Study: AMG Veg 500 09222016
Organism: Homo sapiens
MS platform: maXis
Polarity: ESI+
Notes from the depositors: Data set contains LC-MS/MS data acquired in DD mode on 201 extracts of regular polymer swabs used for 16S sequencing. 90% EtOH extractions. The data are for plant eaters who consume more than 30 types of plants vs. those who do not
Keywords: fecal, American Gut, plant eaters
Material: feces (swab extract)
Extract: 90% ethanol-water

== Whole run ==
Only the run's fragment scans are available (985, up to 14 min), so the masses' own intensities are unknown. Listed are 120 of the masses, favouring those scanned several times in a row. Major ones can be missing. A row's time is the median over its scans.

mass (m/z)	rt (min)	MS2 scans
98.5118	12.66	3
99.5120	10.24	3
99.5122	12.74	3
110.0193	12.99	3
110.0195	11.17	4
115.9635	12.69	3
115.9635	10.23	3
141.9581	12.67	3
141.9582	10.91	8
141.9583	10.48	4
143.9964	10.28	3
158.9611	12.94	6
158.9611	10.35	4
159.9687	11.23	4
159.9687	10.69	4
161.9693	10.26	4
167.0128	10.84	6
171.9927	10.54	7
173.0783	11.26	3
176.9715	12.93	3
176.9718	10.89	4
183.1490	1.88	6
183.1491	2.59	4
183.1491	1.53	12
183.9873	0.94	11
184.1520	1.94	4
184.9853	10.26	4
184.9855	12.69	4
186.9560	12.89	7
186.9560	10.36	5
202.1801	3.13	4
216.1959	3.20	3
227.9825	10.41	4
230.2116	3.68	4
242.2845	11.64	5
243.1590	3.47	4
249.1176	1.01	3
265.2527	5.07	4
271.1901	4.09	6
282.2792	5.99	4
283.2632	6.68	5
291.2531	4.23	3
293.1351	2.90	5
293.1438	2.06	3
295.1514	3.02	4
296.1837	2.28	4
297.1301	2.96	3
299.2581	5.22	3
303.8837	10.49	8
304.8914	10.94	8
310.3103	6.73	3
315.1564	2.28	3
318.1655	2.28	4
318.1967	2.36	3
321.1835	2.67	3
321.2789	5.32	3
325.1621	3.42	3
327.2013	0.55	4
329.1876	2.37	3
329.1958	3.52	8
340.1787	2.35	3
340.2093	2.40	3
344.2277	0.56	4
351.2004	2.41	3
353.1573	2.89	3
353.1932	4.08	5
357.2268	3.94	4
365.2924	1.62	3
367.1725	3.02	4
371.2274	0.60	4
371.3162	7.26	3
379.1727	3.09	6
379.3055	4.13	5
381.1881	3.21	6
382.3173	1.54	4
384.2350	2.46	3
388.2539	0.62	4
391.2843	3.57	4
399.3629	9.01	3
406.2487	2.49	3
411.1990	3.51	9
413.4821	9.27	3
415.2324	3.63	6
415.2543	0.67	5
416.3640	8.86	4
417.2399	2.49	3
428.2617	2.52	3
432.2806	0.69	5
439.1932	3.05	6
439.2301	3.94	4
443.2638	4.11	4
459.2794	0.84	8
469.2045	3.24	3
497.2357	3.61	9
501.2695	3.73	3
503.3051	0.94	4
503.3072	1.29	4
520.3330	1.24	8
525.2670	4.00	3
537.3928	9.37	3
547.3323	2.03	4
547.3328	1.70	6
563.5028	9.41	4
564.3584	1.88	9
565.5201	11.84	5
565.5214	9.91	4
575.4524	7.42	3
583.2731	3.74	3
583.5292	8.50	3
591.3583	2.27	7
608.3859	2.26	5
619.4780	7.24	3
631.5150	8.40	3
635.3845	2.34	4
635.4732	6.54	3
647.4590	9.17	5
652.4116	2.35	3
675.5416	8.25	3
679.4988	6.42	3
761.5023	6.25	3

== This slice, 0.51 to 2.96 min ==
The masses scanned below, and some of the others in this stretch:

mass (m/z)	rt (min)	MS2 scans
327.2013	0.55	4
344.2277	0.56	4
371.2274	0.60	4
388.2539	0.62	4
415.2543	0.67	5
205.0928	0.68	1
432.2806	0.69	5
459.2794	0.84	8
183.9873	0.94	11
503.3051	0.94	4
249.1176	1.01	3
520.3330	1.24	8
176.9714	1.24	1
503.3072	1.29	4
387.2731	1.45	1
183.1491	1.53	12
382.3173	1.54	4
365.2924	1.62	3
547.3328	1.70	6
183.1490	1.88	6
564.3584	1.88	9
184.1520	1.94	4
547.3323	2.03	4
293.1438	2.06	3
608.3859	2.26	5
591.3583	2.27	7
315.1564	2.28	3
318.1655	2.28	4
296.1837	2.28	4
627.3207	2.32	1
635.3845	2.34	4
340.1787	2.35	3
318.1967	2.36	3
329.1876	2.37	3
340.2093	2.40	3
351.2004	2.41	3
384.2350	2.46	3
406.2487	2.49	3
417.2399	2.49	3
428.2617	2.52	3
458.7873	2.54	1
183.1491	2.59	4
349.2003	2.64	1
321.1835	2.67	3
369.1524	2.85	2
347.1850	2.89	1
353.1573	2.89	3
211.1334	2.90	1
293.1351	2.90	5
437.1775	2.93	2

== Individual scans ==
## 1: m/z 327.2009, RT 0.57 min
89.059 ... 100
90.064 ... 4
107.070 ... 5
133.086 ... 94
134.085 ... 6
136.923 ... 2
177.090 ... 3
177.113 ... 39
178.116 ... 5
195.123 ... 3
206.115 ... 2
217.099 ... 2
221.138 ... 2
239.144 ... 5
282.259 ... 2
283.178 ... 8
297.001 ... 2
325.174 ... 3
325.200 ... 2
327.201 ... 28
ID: [M+H]+ of C14H30O8: heptaethylene glycol, OCCOCCOCCOCCOCCOCCOCCO. A better scan would help confirm this. Confidence 0.93.
Peaks:
- 89.059 C4H9O2+ from *CCOCCO
- 107.070 C4H11O3+ from *OCCOCCO
- 133.086 C6H13O3+ from *CCOCCOCCO
- 327.201 C14H31O8+ precursor
Structure candidates for C14H30O8 [M+H]+, most likely first:
- 93% heptaethylene glycol, OCCOCCOCCOCCOCCOCCOCCO
- 7% none of these

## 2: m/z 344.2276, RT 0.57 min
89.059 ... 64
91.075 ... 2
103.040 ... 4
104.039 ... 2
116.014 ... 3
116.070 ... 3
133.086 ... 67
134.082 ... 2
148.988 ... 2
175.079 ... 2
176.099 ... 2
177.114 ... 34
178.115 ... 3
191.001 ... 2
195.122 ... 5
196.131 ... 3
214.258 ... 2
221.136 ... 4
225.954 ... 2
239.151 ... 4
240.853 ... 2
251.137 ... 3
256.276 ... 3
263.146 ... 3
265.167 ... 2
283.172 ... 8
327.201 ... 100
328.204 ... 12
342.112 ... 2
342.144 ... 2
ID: Elutes with scan 1, and together they fit one molecule, C14H30O8, as [M+H]+ there and [M+NH4]+ here. So this ion is probably C14H34NO8+.
Peaks:
- 89.059 C4H9O2+
- 133.086 C6H13O3+
- 177.114 C11H15NO+•
- 195.122 C8H19O5+ (C6H15NO3 lost)
- 327.201 C14H31O8+ (NH3 lost)

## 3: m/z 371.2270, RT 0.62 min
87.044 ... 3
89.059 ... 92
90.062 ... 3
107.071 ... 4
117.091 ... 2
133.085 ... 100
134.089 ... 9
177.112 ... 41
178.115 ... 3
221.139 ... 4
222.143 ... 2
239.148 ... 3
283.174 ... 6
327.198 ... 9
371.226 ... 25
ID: The ion is C16H35O9+. Confidence 0.99. Class: Organooxygen compounds.
Peaks:
- 89.059 C4H9O2+
- 133.085 C6H13O3+
- 177.112 C8H17O4+ (C8H18O5 lost)
- 283.174 C12H27O7+ (C4H8O2 lost)
- 371.226 C16H35O9+ precursor

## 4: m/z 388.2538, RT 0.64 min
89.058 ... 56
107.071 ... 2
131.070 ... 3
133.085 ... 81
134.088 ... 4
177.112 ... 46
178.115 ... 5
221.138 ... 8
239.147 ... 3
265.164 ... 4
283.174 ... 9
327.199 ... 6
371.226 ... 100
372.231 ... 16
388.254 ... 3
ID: [M+NH4]+ of C16H34O9: Octaethylene glycol, OCCOCCOCCOCCOCCOCCOCCOCCO. Confidence 0.91.
Peaks:
- 133.085 C6H13O3+ from *CCOCCOCCO
- 177.112 C8H17O4+ from *CCOCCOCCOCCO
- 283.174 C12H27O7+ from *OCCOCCOCCOCCOCCOCCO
- 327.199 C14H31O8+ from *OCCOCCOCCOCCOCCOCCOCCO
- 371.226 C16H35O9+ (NH3 lost)
- 388.254 C16H38NO9+ precursor
Structure candidates for C16H34O9 [M+NH4]+, most likely first:
- 91% Octaethylene glycol, OCCOCCOCCOCCOCCOCCOCCOCCO
- 9% none of these

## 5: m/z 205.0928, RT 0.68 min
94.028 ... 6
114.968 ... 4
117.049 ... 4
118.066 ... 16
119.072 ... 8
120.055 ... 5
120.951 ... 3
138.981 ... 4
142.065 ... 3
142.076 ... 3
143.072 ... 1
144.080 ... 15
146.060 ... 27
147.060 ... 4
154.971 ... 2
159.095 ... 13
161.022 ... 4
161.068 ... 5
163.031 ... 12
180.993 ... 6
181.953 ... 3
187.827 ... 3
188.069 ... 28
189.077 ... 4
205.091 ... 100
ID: No confident formula. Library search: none.

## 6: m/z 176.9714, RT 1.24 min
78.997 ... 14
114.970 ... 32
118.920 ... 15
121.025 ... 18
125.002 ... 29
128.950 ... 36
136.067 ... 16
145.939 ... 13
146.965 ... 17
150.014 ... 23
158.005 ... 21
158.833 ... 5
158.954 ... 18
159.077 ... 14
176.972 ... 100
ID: CH7O6P2+; most likely CH6O6P2 as [M+H]+. No structure assigned.

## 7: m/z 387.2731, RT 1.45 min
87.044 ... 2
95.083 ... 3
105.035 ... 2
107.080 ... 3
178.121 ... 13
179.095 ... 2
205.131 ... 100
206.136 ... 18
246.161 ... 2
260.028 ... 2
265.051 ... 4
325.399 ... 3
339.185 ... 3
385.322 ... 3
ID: The ion is C20H36N4NaO2+. Confidence 0.98.
Peaks:
- 178.121 C9H14N4+•
- 205.131 C10H18N2NaO+ (C10H18N2O lost)

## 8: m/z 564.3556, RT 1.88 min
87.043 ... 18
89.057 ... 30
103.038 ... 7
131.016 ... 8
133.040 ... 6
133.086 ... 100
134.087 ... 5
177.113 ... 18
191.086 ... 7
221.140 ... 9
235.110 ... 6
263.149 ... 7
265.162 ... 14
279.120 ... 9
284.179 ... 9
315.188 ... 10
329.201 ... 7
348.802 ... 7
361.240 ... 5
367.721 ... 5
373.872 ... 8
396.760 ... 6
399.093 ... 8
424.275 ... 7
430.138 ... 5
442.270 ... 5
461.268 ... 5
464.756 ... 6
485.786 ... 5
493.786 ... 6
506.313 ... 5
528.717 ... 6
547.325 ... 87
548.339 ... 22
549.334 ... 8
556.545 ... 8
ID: The ion is C24H54NO13+. A better scan would help confirm this.

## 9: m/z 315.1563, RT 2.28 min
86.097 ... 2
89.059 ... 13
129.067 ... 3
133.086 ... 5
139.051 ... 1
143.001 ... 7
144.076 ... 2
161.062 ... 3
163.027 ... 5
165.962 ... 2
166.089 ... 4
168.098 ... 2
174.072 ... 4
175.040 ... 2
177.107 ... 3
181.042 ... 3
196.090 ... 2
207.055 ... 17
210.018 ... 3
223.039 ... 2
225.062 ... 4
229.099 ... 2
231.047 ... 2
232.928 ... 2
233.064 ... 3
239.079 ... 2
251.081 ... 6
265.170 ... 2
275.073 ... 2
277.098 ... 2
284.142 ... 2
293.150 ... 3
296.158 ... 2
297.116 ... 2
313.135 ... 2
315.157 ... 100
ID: Small ions: 144.076 C5H10N3O2+, 133.086 C6H13O3+, 89.059 C4H9O2+. No confident formula. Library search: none.

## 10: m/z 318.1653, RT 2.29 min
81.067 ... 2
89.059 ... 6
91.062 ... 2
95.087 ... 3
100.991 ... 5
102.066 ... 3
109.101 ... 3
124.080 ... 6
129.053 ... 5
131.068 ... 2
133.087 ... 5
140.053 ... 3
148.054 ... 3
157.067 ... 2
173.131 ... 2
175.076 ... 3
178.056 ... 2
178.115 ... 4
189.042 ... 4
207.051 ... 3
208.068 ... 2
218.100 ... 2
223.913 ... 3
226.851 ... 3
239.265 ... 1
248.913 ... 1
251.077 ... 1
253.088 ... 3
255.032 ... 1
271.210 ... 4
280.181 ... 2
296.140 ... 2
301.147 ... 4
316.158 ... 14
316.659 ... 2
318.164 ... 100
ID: Small ions: 109.101 C8H13+, 102.066 C3H8N3O+, 89.059 C4H9O2+. No confident formula. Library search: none.

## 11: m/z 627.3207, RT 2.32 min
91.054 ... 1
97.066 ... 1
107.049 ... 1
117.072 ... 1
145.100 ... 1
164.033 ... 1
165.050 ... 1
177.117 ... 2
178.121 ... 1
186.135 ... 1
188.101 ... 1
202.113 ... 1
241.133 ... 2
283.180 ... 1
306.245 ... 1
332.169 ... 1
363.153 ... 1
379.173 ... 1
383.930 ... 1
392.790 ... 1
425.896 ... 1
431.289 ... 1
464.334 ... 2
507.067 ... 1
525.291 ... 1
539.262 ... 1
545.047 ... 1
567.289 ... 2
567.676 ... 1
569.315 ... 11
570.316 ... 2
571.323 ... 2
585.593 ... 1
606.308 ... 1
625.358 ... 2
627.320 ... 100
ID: Small ions: 107.049 C7H7O+, 91.054 C7H7+. No confident formula. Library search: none.

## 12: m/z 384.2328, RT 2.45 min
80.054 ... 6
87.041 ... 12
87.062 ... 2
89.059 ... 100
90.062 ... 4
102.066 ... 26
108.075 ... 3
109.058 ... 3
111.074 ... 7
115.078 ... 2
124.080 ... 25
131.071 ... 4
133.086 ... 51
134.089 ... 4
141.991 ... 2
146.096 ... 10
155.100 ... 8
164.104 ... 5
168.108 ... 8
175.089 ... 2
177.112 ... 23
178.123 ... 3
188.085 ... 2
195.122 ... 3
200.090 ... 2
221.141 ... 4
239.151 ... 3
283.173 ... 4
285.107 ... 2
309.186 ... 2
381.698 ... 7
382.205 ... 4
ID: Small ions: 146.096 C10H12N+, 133.086 C6H13O3+, 89.059 C4H9O2+. No confident formula. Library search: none.

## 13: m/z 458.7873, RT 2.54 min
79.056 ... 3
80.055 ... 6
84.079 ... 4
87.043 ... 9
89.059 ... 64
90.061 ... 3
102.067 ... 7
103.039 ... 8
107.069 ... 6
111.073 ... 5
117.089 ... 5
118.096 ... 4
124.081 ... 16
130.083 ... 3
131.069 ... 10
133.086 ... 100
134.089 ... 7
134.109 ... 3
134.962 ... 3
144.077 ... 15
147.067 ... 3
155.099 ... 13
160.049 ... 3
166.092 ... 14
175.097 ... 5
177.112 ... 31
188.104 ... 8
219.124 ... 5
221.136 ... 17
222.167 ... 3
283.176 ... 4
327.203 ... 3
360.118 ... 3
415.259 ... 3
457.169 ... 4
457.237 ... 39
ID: Small ions: 133.086 C6H13O3+, 103.039 C4H7O3+, 89.059 C4H9O2+, 87.043 C4H7O2+. No confident formula. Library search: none.

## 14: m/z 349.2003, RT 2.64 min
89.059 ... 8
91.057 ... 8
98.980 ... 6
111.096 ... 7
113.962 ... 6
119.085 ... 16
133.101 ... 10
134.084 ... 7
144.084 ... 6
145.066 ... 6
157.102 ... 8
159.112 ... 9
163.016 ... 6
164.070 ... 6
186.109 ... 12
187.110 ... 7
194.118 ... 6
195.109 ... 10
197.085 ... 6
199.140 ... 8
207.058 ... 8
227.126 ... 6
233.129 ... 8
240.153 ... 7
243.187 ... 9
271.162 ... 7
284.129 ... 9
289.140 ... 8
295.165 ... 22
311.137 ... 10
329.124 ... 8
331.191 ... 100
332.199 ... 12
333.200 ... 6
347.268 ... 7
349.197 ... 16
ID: Best ion formula, uncertain: C20H29O5+. Confidence 0.59.
Peaks:
- 119.085 C9H11+
- 133.101 C10H13+
- 157.102 C12H13+ (C8H16O5 lost)
- 227.126 C12H19O4+ (C8H10O lost)
- 331.191 C20H27O4+ (H2O lost)
- 332.199 C20H28O4+•
- 349.197 C20H29O5+ precursor

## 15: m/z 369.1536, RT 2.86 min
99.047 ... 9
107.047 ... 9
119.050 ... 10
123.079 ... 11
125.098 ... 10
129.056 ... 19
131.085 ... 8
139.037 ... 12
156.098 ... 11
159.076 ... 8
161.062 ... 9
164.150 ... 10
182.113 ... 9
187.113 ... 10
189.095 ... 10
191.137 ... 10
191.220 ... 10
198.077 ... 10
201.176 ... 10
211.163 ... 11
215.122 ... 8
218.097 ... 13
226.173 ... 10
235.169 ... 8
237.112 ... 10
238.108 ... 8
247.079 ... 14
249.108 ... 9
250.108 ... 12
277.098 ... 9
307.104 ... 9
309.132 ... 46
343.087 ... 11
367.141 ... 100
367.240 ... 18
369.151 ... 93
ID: Best ion formula, uncertain: C16H26NaO8+. A better scan would help confirm this.

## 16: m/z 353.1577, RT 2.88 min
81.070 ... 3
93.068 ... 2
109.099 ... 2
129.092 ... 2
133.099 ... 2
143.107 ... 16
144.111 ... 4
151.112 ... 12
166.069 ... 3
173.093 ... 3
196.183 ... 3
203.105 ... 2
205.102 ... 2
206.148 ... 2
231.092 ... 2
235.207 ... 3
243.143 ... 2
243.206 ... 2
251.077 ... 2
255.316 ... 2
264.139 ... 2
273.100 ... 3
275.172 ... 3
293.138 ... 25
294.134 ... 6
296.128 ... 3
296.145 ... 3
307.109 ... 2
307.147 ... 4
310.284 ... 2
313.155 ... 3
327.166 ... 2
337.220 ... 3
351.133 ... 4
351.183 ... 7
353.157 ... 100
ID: Best ion formula, uncertain: C16H26NaO7+. Confidence 0.62.
Peaks:
- 81.070 C6H9+
- 143.107 C8H15O2+
- 151.112 C10H15O+
- 173.093 C10H14NaO+ (C6H12O6 lost)
- 203.105 C13H15O2+
- 293.138 C16H21O5+
- 353.157 C16H26NaO7+ precursor
Structure candidates for C16H26O7 [M+Na]+, most likely first:
- 4% CC(=O)OCC(C)C1OC(OC(C)=O)C(OC(C)=O)C(C)C1C
- 4% CCC1OC(COC(C)=O)C(OC(C)=O)C(CC)C1OC(C)=O
- 3% CC(=O)OCC1OC(C)C(OC(C)=O)C(OC(C)=O)C(C)C1C
- 89% none of these

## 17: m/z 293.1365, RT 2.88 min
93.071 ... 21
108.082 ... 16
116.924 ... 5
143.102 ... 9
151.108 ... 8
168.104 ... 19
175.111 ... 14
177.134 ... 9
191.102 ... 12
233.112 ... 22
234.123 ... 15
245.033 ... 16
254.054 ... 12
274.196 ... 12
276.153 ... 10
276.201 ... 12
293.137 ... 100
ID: Best ion formula, uncertain: C14H22NaO5+. A better scan would help confirm this. Some main peaks are unassigned, so the spectrum may be mixed.

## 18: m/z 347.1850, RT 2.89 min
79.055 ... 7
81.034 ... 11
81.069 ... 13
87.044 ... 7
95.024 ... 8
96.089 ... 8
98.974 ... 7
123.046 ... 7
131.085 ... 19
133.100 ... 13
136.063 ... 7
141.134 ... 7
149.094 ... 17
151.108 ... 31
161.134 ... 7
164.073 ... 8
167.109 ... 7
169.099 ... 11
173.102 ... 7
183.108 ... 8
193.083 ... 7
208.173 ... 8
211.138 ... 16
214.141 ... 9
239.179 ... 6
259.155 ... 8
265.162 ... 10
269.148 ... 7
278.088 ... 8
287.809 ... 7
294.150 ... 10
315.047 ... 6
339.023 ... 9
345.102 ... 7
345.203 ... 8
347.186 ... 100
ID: Best ion formula, uncertain: C20H27O5+.

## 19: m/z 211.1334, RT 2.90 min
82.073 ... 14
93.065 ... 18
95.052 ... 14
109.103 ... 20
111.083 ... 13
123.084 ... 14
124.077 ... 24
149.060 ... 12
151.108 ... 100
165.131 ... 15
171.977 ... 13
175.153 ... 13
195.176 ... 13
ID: The ion is C12H19O3+. A better scan would help confirm this. Some main peaks are unassigned, so the spectrum may be mixed.

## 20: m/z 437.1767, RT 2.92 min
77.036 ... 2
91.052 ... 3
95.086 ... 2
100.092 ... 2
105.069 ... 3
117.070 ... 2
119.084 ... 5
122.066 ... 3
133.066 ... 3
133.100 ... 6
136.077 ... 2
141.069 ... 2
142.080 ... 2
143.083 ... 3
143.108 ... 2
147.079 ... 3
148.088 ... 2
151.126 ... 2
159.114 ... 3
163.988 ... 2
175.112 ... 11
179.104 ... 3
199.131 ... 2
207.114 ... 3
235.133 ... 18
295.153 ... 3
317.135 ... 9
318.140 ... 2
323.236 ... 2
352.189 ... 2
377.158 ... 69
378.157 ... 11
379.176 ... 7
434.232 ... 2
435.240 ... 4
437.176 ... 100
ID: C20H30NaO9+; most likely C20H30O9 as [M+Na]+. No structure assigned. Confidence 0.95. Class: Carboxylic acids and derivatives.
Peaks:
- 105.069 C8H9+
- 119.084 C9H11+
- 133.100 C10H13+
- 175.112 C12H15O+
- 235.133 C14H19O3+
- 317.135 C16H22NaO5+ (C4H8O4 lost)
- 437.176 C20H30NaO9+ precursor
Structure candidates for C20H30O9 [M+Na]+, most likely first:
- 11% C=C(CCOC(C)=O)CC1CC(OC(C)=O)C(OC(C)=O)C(CCOC(C)=O)O1
- 9% CC(=O)OC(C)CC(CC(CC1CC2CC(CC(=O)O2)O1)OC(C)=O)OC(C)=O (in silico)
- 5% CC(=O)OC(C)CC(CC(CC1CC(OC(C)=O)C=CO1)OC(C)=O)OC(C)=O (in silico)
- 4% C=CC(CC(COC(C)=O)OC(C)=O)OC(C=C)CC(COC(C)=O)OC(C)=O
- 71% none of these

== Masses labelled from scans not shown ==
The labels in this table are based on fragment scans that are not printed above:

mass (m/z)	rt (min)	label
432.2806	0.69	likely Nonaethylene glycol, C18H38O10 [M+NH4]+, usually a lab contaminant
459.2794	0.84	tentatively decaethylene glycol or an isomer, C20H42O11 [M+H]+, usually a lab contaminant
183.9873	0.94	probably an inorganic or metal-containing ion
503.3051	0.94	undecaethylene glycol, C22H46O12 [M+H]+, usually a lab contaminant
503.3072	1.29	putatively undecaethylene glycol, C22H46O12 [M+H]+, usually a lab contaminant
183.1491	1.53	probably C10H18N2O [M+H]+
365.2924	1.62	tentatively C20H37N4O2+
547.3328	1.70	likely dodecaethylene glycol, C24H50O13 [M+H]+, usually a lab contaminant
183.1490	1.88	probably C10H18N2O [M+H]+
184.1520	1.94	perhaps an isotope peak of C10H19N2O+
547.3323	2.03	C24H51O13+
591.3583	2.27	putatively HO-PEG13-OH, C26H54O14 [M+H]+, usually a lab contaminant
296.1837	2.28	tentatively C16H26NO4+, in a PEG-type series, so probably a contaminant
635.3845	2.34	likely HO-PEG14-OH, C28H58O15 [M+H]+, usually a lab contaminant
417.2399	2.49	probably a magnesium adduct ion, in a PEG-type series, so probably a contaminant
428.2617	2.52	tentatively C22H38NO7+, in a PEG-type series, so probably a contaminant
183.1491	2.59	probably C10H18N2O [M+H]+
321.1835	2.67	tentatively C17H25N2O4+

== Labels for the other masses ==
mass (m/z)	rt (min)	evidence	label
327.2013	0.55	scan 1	likely heptaethylene glycol, C14H30O8 [M+H]+, usually a lab contaminant
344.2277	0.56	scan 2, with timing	probably [M+NH4]+ of the molecule that gives 327.2013 (likely heptaethylene glycol), usually a lab contaminant
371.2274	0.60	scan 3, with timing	probably [M+H]+ of the molecule that gives 388.2539 (Octaethylene glycol), usually a lab contaminant
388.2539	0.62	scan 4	Octaethylene glycol, C16H34O9 [M+NH4]+, usually a lab contaminant
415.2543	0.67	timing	probably [M+H]+ of the molecule that gives 432.2806 (likely Nonaethylene glycol), usually a lab contaminant
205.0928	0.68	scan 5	no label
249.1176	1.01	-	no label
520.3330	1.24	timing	probably [M+NH4]+ of the molecule that gives 503.3072 (putatively undecaethylene glycol), usually a lab contaminant
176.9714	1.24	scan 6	probably CH6O6P2 [M+H]+
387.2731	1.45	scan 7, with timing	probably [2M+Na]+ of the molecule that gives 183.1491 (C10H18N2O)
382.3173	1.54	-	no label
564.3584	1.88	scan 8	probably C24H54NO13+, in a PEG-type series, so probably a contaminant
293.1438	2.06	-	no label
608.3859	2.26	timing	probably [M+NH4]+ of the molecule that gives 591.3583 (putatively HO-PEG13-OH), usually a lab contaminant
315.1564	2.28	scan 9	no label
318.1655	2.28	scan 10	no label
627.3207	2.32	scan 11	no label
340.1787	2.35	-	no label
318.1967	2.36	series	probably a PEG-type polymer or detergent, one of a series with steps of C2H4O
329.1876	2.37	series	probably a PEG-type polymer or detergent, one of a series with steps of C2H4O
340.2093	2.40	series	probably a PEG-type polymer or detergent, one of a series with steps of C2H4O
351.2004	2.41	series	probably a PEG-type polymer or detergent, one of a series with steps of C2H4O
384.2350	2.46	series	probably a PEG-type polymer or detergent, one of a series with steps of C2H4O
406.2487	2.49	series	probably a PEG-type polymer or detergent, one of a series with steps of C2H4O
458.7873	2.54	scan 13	no label
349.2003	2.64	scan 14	tentatively C20H29O5+
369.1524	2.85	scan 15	tentatively C16H26NaO8+
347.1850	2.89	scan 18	tentatively C20H27O5+
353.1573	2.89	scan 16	tentatively C16H26NaO7+
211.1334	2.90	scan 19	probably C12H19O3+ (the spectrum may be mixed)
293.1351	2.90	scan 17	tentatively C14H22NaO5+ (the spectrum may be mixed)
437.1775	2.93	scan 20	probably C20H30O9 [M+Na]+

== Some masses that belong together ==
- At 0.55 min, 2 masses probably come from one molecule, likely heptaethylene glycol (C14H30O8), usually a lab contaminant: 327.2013 [M+H]+ and 344.2277 [M+NH4]+.
- At 0.62 min, 2 masses probably come from one molecule, Octaethylene glycol (C16H34O9), usually a lab contaminant: 388.2539 [M+NH4]+ and 371.2274 [M+H]+.
- At 0.69 min, 2 masses probably come from one molecule, likely Nonaethylene glycol (C18H38O10), usually a lab contaminant: 432.2806 [M+NH4]+ and 415.2543 [M+H]+.
- At 1.29 min, 2 masses probably come from one molecule, putatively undecaethylene glycol (C22H46O12), usually a lab contaminant: 503.3072 [M+H]+ and 520.3330 [M+NH4]+.
- At 1.53 min, 2 masses probably come from one molecule, C10H18N2O: 183.1491 [M+H]+ and 387.2731 [2M+Na]+.
- At 2.27 min, 2 masses probably come from one molecule, putatively HO-PEG13-OH (C26H54O14), usually a lab contaminant: 591.3583 [M+H]+ and 608.3859 [M+NH4]+.